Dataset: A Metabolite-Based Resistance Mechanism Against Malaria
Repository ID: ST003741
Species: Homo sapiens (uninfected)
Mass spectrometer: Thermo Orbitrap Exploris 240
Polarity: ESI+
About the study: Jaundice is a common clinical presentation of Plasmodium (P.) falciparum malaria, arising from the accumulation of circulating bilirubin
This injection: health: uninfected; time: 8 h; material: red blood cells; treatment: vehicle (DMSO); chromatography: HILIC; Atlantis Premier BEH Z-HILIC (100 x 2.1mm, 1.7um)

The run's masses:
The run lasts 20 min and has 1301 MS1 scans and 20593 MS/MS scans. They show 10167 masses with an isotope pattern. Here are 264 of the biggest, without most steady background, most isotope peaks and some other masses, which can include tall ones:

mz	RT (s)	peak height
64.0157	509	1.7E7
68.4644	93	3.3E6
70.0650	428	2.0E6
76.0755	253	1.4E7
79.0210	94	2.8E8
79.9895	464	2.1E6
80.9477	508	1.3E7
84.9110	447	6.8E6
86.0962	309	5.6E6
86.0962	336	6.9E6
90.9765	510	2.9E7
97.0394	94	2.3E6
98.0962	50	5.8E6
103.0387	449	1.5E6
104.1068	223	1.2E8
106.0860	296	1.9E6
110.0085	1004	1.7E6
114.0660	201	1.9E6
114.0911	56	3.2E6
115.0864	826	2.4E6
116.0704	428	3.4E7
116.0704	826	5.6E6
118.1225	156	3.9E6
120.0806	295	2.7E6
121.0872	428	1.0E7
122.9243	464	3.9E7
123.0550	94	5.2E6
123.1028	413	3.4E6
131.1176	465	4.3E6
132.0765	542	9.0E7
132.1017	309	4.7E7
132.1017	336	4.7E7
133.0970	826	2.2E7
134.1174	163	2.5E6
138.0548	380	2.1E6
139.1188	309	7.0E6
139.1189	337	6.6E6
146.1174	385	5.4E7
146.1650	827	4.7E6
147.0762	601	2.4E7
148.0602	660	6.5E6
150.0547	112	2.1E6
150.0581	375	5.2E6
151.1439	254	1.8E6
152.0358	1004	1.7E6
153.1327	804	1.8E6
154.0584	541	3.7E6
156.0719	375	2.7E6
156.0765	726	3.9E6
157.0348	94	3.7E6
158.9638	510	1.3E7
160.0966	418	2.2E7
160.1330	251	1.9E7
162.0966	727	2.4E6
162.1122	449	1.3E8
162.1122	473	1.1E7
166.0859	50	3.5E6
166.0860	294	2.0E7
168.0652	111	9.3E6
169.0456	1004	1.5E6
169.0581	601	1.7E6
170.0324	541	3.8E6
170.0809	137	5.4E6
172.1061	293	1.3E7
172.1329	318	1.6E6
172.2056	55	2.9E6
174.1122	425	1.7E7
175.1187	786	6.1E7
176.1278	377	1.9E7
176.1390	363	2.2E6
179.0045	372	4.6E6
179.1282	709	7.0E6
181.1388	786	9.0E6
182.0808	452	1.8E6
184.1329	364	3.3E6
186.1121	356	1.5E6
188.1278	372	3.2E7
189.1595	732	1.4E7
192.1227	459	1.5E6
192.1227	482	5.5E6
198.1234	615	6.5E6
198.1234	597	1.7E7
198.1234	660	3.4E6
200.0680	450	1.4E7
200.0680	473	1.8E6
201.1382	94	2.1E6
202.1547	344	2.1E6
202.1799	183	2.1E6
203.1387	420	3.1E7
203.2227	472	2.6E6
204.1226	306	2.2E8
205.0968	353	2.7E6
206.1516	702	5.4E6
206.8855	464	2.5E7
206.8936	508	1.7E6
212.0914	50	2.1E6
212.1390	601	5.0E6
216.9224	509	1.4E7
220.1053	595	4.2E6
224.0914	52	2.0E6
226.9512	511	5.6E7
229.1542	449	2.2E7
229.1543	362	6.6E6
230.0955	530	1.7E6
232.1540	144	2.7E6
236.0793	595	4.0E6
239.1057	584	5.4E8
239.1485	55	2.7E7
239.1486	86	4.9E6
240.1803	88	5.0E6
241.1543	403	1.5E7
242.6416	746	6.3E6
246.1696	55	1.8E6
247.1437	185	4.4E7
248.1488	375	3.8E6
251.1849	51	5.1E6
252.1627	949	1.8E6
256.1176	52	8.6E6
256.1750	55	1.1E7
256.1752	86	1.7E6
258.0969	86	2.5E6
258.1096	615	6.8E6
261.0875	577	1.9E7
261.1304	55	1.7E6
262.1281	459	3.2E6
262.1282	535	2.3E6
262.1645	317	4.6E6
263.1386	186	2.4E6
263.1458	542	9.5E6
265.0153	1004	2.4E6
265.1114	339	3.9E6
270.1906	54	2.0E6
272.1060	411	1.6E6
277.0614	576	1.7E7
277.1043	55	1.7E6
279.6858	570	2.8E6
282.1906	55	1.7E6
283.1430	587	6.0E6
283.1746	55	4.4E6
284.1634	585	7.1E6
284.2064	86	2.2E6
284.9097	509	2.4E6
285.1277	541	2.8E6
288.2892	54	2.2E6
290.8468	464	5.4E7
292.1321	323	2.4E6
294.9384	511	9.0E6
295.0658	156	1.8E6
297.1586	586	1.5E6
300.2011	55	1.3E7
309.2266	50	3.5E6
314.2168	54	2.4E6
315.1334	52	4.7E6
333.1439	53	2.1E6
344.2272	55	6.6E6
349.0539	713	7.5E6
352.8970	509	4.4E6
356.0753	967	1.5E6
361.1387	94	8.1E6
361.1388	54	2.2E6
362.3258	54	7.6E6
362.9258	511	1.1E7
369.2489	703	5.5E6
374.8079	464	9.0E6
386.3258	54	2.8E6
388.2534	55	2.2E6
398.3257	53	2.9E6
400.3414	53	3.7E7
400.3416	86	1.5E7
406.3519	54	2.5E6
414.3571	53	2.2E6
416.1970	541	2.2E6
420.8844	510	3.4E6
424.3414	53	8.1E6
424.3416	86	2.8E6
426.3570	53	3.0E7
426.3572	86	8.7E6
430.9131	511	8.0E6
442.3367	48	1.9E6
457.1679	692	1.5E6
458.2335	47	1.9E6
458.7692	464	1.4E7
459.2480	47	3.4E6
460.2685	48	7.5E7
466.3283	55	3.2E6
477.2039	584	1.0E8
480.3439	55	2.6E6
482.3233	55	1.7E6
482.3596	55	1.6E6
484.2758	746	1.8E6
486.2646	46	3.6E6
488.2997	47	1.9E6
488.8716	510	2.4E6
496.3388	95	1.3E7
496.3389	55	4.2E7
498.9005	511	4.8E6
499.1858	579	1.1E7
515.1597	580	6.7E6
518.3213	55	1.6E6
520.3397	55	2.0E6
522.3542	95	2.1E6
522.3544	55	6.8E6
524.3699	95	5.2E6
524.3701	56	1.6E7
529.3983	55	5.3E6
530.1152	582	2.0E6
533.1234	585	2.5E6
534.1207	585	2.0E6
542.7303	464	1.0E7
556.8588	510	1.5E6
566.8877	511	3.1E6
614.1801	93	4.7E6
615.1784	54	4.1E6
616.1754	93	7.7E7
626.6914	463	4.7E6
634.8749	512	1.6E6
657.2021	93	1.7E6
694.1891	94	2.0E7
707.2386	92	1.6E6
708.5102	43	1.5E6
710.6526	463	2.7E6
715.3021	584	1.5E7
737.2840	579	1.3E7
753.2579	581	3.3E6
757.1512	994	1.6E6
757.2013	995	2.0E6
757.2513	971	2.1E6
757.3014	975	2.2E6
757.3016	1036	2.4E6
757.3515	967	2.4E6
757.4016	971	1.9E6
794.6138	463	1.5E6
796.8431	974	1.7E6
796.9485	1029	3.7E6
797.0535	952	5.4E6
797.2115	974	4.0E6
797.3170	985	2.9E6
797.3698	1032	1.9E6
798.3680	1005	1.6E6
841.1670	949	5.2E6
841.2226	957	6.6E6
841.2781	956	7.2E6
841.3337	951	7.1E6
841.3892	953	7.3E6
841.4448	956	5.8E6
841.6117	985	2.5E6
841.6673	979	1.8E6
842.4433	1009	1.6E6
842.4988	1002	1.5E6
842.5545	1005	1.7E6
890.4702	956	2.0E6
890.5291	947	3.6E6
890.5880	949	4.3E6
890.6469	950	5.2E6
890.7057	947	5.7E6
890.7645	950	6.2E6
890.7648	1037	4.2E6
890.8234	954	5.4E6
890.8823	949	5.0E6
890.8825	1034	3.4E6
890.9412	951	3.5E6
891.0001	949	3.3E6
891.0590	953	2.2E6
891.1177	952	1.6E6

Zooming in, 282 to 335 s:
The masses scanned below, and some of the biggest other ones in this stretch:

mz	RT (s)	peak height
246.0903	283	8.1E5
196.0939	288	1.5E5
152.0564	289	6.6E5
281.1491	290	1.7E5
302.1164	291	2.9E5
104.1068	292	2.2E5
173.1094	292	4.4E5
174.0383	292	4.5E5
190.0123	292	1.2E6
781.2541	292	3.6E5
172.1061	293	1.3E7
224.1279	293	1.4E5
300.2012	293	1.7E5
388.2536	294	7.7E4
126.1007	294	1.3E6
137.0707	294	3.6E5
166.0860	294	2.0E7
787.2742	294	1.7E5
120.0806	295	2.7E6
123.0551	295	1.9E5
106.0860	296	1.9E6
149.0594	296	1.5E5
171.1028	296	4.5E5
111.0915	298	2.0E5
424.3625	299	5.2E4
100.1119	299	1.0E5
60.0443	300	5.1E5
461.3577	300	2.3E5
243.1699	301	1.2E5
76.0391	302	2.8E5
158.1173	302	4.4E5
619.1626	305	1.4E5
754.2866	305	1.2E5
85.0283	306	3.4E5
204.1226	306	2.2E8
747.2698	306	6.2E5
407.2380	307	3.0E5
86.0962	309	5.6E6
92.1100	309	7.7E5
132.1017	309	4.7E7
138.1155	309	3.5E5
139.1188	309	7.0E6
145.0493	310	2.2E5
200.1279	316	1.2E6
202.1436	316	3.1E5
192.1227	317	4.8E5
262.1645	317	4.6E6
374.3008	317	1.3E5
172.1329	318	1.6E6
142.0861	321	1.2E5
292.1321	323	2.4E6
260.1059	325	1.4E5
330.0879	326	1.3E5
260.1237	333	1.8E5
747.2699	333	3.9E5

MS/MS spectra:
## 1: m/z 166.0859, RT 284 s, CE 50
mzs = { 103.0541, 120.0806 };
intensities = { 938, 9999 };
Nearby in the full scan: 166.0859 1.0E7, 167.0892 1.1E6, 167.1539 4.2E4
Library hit: Phenylalanine; C9H11NO2; [M+H]+; NC(Cc1ccccc1)C(=O)O.

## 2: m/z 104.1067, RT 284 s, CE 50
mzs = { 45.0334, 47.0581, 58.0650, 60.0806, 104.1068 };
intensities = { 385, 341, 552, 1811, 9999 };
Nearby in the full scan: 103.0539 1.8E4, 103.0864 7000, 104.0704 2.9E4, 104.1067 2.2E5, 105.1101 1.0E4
Fragments: 60.0806 C3H10N+, 58.0650 C3H8N+, 45.0334 C2H5O+. The ion is C5H14NO+. Confidence 1.00.

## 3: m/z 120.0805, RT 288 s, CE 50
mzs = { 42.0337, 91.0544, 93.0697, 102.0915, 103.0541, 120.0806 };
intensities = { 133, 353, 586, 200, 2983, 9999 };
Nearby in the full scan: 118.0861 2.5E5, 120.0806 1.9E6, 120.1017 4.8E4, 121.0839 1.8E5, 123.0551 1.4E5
Appears at about the same time as scan 1, which has this ion among its fragments, so it may be a piece formed before the scan. From this scan alone: The ion is C8H10N+. May be an in-source fragment. Confidence 1.00.

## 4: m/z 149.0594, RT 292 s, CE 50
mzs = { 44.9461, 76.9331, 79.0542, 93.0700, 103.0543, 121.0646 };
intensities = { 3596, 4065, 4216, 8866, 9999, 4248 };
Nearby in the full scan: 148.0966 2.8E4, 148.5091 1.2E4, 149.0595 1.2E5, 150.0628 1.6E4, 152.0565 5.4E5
Peaks explained: 121.0646 C8H9O+, 103.0543 C8H7+, 93.0700 C7H9+. The ion is C9H9O2+. Confidence 1.00.

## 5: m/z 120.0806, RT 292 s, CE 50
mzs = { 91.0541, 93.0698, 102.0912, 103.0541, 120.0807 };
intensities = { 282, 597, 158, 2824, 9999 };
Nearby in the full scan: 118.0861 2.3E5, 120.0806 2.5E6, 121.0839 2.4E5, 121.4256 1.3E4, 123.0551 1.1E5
Comes out with scan 1, which has this ion among its fragments, so it may be a piece formed before the scan. Without that clue: The ion is C8H10N+. May be an in-source fragment. Confidence 1.00.

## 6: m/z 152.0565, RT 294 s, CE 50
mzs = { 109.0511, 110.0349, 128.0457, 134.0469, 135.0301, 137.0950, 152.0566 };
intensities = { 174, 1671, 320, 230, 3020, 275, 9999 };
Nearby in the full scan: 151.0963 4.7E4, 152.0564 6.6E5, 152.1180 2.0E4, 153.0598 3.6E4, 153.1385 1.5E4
C5H5N5O, seen as [M+H]+. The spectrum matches guanine, Nc1nc(O)c2[nH]cnc2n1 (MSI level 2).

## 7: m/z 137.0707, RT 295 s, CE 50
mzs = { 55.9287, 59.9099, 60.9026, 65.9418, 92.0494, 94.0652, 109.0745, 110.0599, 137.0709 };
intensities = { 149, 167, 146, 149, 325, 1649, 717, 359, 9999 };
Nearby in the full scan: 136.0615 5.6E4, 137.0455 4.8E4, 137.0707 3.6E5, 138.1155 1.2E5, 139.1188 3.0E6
The ion is C7H9N2O+. Confidence 1.00.

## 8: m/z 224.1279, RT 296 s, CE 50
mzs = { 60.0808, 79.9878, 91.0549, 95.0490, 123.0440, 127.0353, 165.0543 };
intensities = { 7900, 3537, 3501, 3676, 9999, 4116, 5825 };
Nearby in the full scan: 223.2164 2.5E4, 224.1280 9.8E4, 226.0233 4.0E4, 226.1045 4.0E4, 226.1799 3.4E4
The ion is C12H18NO3+. Confidence 1.00.

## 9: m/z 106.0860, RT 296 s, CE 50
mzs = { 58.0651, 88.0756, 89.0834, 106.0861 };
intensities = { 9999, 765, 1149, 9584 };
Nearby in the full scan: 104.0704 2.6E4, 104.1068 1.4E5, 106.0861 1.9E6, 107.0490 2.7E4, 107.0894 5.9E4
C4H12NO2+; most likely C4H11NO2 as [M+H]+. No structure assigned. Confidence 0.92.
Possible structures for C4H11NO2 [M+H]+ (probability): 2-hydroxy-N,N-dimethylethanamine oxide, C[N+](C)([O-])CCO (0.49); other (0.51)

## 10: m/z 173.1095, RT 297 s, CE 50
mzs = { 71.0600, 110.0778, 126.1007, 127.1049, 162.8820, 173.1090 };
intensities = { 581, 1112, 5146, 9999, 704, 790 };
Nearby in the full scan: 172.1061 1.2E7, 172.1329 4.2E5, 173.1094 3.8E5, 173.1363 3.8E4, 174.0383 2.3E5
Losses from the precursor: CH2O2 to 127.1049. Fragments with one fitting formula: 71.0600 C3H7N2+. No confident formula. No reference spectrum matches.

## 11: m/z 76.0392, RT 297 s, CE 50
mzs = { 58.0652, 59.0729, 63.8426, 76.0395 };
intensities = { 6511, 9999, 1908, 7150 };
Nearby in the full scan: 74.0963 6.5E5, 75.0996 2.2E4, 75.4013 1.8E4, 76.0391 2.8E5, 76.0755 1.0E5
The ion is C2H6NO2+.

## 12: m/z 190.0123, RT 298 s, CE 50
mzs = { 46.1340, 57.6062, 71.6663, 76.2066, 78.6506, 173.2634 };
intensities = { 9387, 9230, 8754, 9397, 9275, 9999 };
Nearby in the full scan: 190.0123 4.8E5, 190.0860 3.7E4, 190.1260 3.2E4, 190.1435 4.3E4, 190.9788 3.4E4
Elutes with scan 6, and the two masses fit one molecule, C5H5N5O, as [M+H]+ there and [M+K]+ here. So this ion is probably C5H5KN5O+.

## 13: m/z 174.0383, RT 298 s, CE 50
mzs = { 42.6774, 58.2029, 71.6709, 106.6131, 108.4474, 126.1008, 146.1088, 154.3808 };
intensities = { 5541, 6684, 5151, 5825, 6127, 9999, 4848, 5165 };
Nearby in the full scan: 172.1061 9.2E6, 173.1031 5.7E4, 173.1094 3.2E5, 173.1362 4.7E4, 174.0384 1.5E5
Elutes with scan 6, and together they fit one molecule, C5H5N5O, as [M+H]+ there and [M+Na]+ here. So this ion is probably C5H5N5NaO+.

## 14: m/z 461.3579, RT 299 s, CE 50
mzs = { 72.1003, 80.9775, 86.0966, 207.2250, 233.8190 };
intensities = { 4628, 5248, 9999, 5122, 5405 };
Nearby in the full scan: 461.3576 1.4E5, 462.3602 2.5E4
Ion formula probably C24H49N2O6+. This scan alone may not settle the call. Some main peaks are unassigned, so the spectrum may be mixed.

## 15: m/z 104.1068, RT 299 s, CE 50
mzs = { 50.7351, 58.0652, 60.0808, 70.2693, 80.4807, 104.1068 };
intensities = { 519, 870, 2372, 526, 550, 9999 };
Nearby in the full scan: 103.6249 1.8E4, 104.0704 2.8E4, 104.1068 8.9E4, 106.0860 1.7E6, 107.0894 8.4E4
Losses from the precursor: C2H6O to 58.0652. Assigned ions: 60.0808 C3H10N+, 58.0652 C3H8N+. C5H14NO, seen as [M]+; assigned to Choline, C[N+](C)(C)CCO. Confidence 0.93.
Possible structures for C5H14NO [M]+ (probability): Choline, C[N+](C)(C)CCO (0.93); other (0.07)

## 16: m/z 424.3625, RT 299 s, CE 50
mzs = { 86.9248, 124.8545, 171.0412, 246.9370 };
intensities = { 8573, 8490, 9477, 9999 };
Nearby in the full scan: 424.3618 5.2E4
Ion formula probably C22H50NO6+. This scan alone may not settle the call. Some main peaks are unassigned, so the spectrum may be mixed.

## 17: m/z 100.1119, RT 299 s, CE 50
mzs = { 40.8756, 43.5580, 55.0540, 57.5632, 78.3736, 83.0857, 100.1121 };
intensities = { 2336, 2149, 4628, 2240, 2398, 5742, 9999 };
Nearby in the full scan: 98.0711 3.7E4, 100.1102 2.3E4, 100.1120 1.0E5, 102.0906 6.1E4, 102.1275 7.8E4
Losses from the precursor: NH3 to 83.0857, C2H7N to 55.0540. Assigned ions: 83.0857 C6H11+, 55.0540 C4H7+. The ion is C6H14N+. Confidence 1.00.

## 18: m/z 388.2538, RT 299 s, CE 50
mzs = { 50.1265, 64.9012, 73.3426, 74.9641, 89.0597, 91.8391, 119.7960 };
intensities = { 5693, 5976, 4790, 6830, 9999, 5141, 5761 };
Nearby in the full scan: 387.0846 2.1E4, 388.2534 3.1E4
Ion formula probably C16H38NO9+. This scan alone may not settle the call. Some main peaks are unassigned, so the spectrum may be mixed.

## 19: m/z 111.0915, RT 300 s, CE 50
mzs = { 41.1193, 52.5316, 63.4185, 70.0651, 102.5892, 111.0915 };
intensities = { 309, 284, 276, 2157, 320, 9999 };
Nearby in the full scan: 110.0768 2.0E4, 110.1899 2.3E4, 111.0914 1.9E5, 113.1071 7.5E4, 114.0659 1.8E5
The ion is C6H11N2+. This scan alone may not settle the call. Confidence 0.98.

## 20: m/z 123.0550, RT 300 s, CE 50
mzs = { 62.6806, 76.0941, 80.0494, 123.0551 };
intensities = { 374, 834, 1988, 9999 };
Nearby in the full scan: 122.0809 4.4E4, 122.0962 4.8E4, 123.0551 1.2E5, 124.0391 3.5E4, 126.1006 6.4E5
Losses from the precursor: HNCO to 80.0494. C6H7N2O+; most likely C6H6N2O as [M+H]+. No structure assigned. This scan alone may not settle the call. Confidence 0.78.
Possible structures for C6H6N2O [M+H]+ (probability): Nicotinamide, NC(=O)c1cccnc1 (0.39); 4H-pyrrolo[1,2-e][1,2,5]oxadiazine, C1=NOc2cccn2C1 (0.09); Isonicotinamide, NC(=O)c1ccncc1 (0.08); other (0.44)

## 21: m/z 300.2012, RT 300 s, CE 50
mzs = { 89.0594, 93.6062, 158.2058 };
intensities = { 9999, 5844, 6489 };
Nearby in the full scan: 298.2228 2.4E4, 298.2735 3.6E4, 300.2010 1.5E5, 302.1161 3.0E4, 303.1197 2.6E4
Ion formula probably C12H30NO7+. This ion alone may not settle the call. Some main peaks are unassigned, so the spectrum may be mixed.

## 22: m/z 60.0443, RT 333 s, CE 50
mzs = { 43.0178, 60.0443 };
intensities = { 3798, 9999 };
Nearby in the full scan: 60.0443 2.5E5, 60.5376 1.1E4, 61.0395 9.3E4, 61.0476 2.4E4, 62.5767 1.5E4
Losses from the precursor: NH3 to 43.0178. The ion is C2H6NO+. Confidence 1.00.

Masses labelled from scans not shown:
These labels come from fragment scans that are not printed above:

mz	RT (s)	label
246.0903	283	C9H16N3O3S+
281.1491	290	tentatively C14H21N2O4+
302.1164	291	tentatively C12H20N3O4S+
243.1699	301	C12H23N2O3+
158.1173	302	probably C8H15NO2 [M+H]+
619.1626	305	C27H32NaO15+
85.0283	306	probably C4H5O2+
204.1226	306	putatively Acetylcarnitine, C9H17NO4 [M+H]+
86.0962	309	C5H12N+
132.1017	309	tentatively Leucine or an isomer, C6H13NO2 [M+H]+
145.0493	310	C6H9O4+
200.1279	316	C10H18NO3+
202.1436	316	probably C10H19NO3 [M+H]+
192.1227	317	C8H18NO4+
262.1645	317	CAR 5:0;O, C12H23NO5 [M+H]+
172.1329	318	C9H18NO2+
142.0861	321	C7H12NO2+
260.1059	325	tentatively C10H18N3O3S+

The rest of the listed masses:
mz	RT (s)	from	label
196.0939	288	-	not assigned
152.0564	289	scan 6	putatively guanine, C5H5N5O [M+H]+
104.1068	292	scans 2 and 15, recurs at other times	Choline, C5H14NO [M]+ (perhaps background, or a peak's tail)
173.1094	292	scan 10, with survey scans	probably an isotope peak of 172.1061
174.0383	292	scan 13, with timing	probably [M+Na]+ of the molecule that gives 152.0564 (putatively guanine)
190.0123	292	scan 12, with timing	probably [M+K]+ of the molecule that gives 152.0564 (putatively guanine)
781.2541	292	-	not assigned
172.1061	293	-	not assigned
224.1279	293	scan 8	C12H18NO3+
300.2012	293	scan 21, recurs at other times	tentatively C12H30NO7+ (the spectrum may be mixed) (perhaps background, or a peak's tail)
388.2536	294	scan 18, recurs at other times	tentatively C16H38NO9+ (the spectrum may be mixed) (perhaps background, or a peak's tail)
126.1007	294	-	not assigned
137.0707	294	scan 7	C7H9N2O+
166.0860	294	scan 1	putatively Phenylalanine, C9H11NO2 [M+H]+
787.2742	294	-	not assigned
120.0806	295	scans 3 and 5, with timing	C8H10N+, probably an in-source fragment of the molecule that gives 166.0860 (putatively Phenylalanine)
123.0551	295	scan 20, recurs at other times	probably C6H6N2O [M+H]+ (perhaps background, or a peak's tail)
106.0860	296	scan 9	probably C4H11NO2 [M+H]+
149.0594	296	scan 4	C9H9O2+
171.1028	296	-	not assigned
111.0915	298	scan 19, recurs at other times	probably C6H11N2+ (perhaps background, or a peak's tail)
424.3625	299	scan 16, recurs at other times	tentatively C22H50NO6+ (the spectrum may be mixed) (perhaps background, or a peak's tail)
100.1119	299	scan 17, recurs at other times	C6H14N+ (perhaps background, or a peak's tail)
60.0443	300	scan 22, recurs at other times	C2H6NO+ (perhaps background, or a peak's tail)
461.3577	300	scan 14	tentatively C24H49N2O6+ (the spectrum may be mixed)
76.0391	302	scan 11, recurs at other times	probably C2H6NO2+ (perhaps background, or a peak's tail)
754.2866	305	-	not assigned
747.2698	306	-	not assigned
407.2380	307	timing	probably [2M+H]+ of the molecule that gives 204.1226 (putatively Acetylcarnitine)
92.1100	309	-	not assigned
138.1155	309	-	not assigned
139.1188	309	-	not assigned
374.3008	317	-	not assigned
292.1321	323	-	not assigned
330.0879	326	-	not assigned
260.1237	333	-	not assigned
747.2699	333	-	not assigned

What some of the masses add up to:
- At 289 s, 3 masses probably come from one molecule, putatively guanine (C5H5N5O): 152.0564 [M+H]+, 174.0383 [M+Na]+ and 190.0123 [M+K]+.
- At 294 s, 2 masses probably come from one molecule, putatively Phenylalanine (C9H11NO2): 166.0860 [M+H]+ and 120.0806 fragment.
- At 306 s, 2 masses probably come from one molecule, putatively Acetylcarnitine (C9H17NO4): 204.1226 [M+H]+ and 407.2380 [2M+H]+.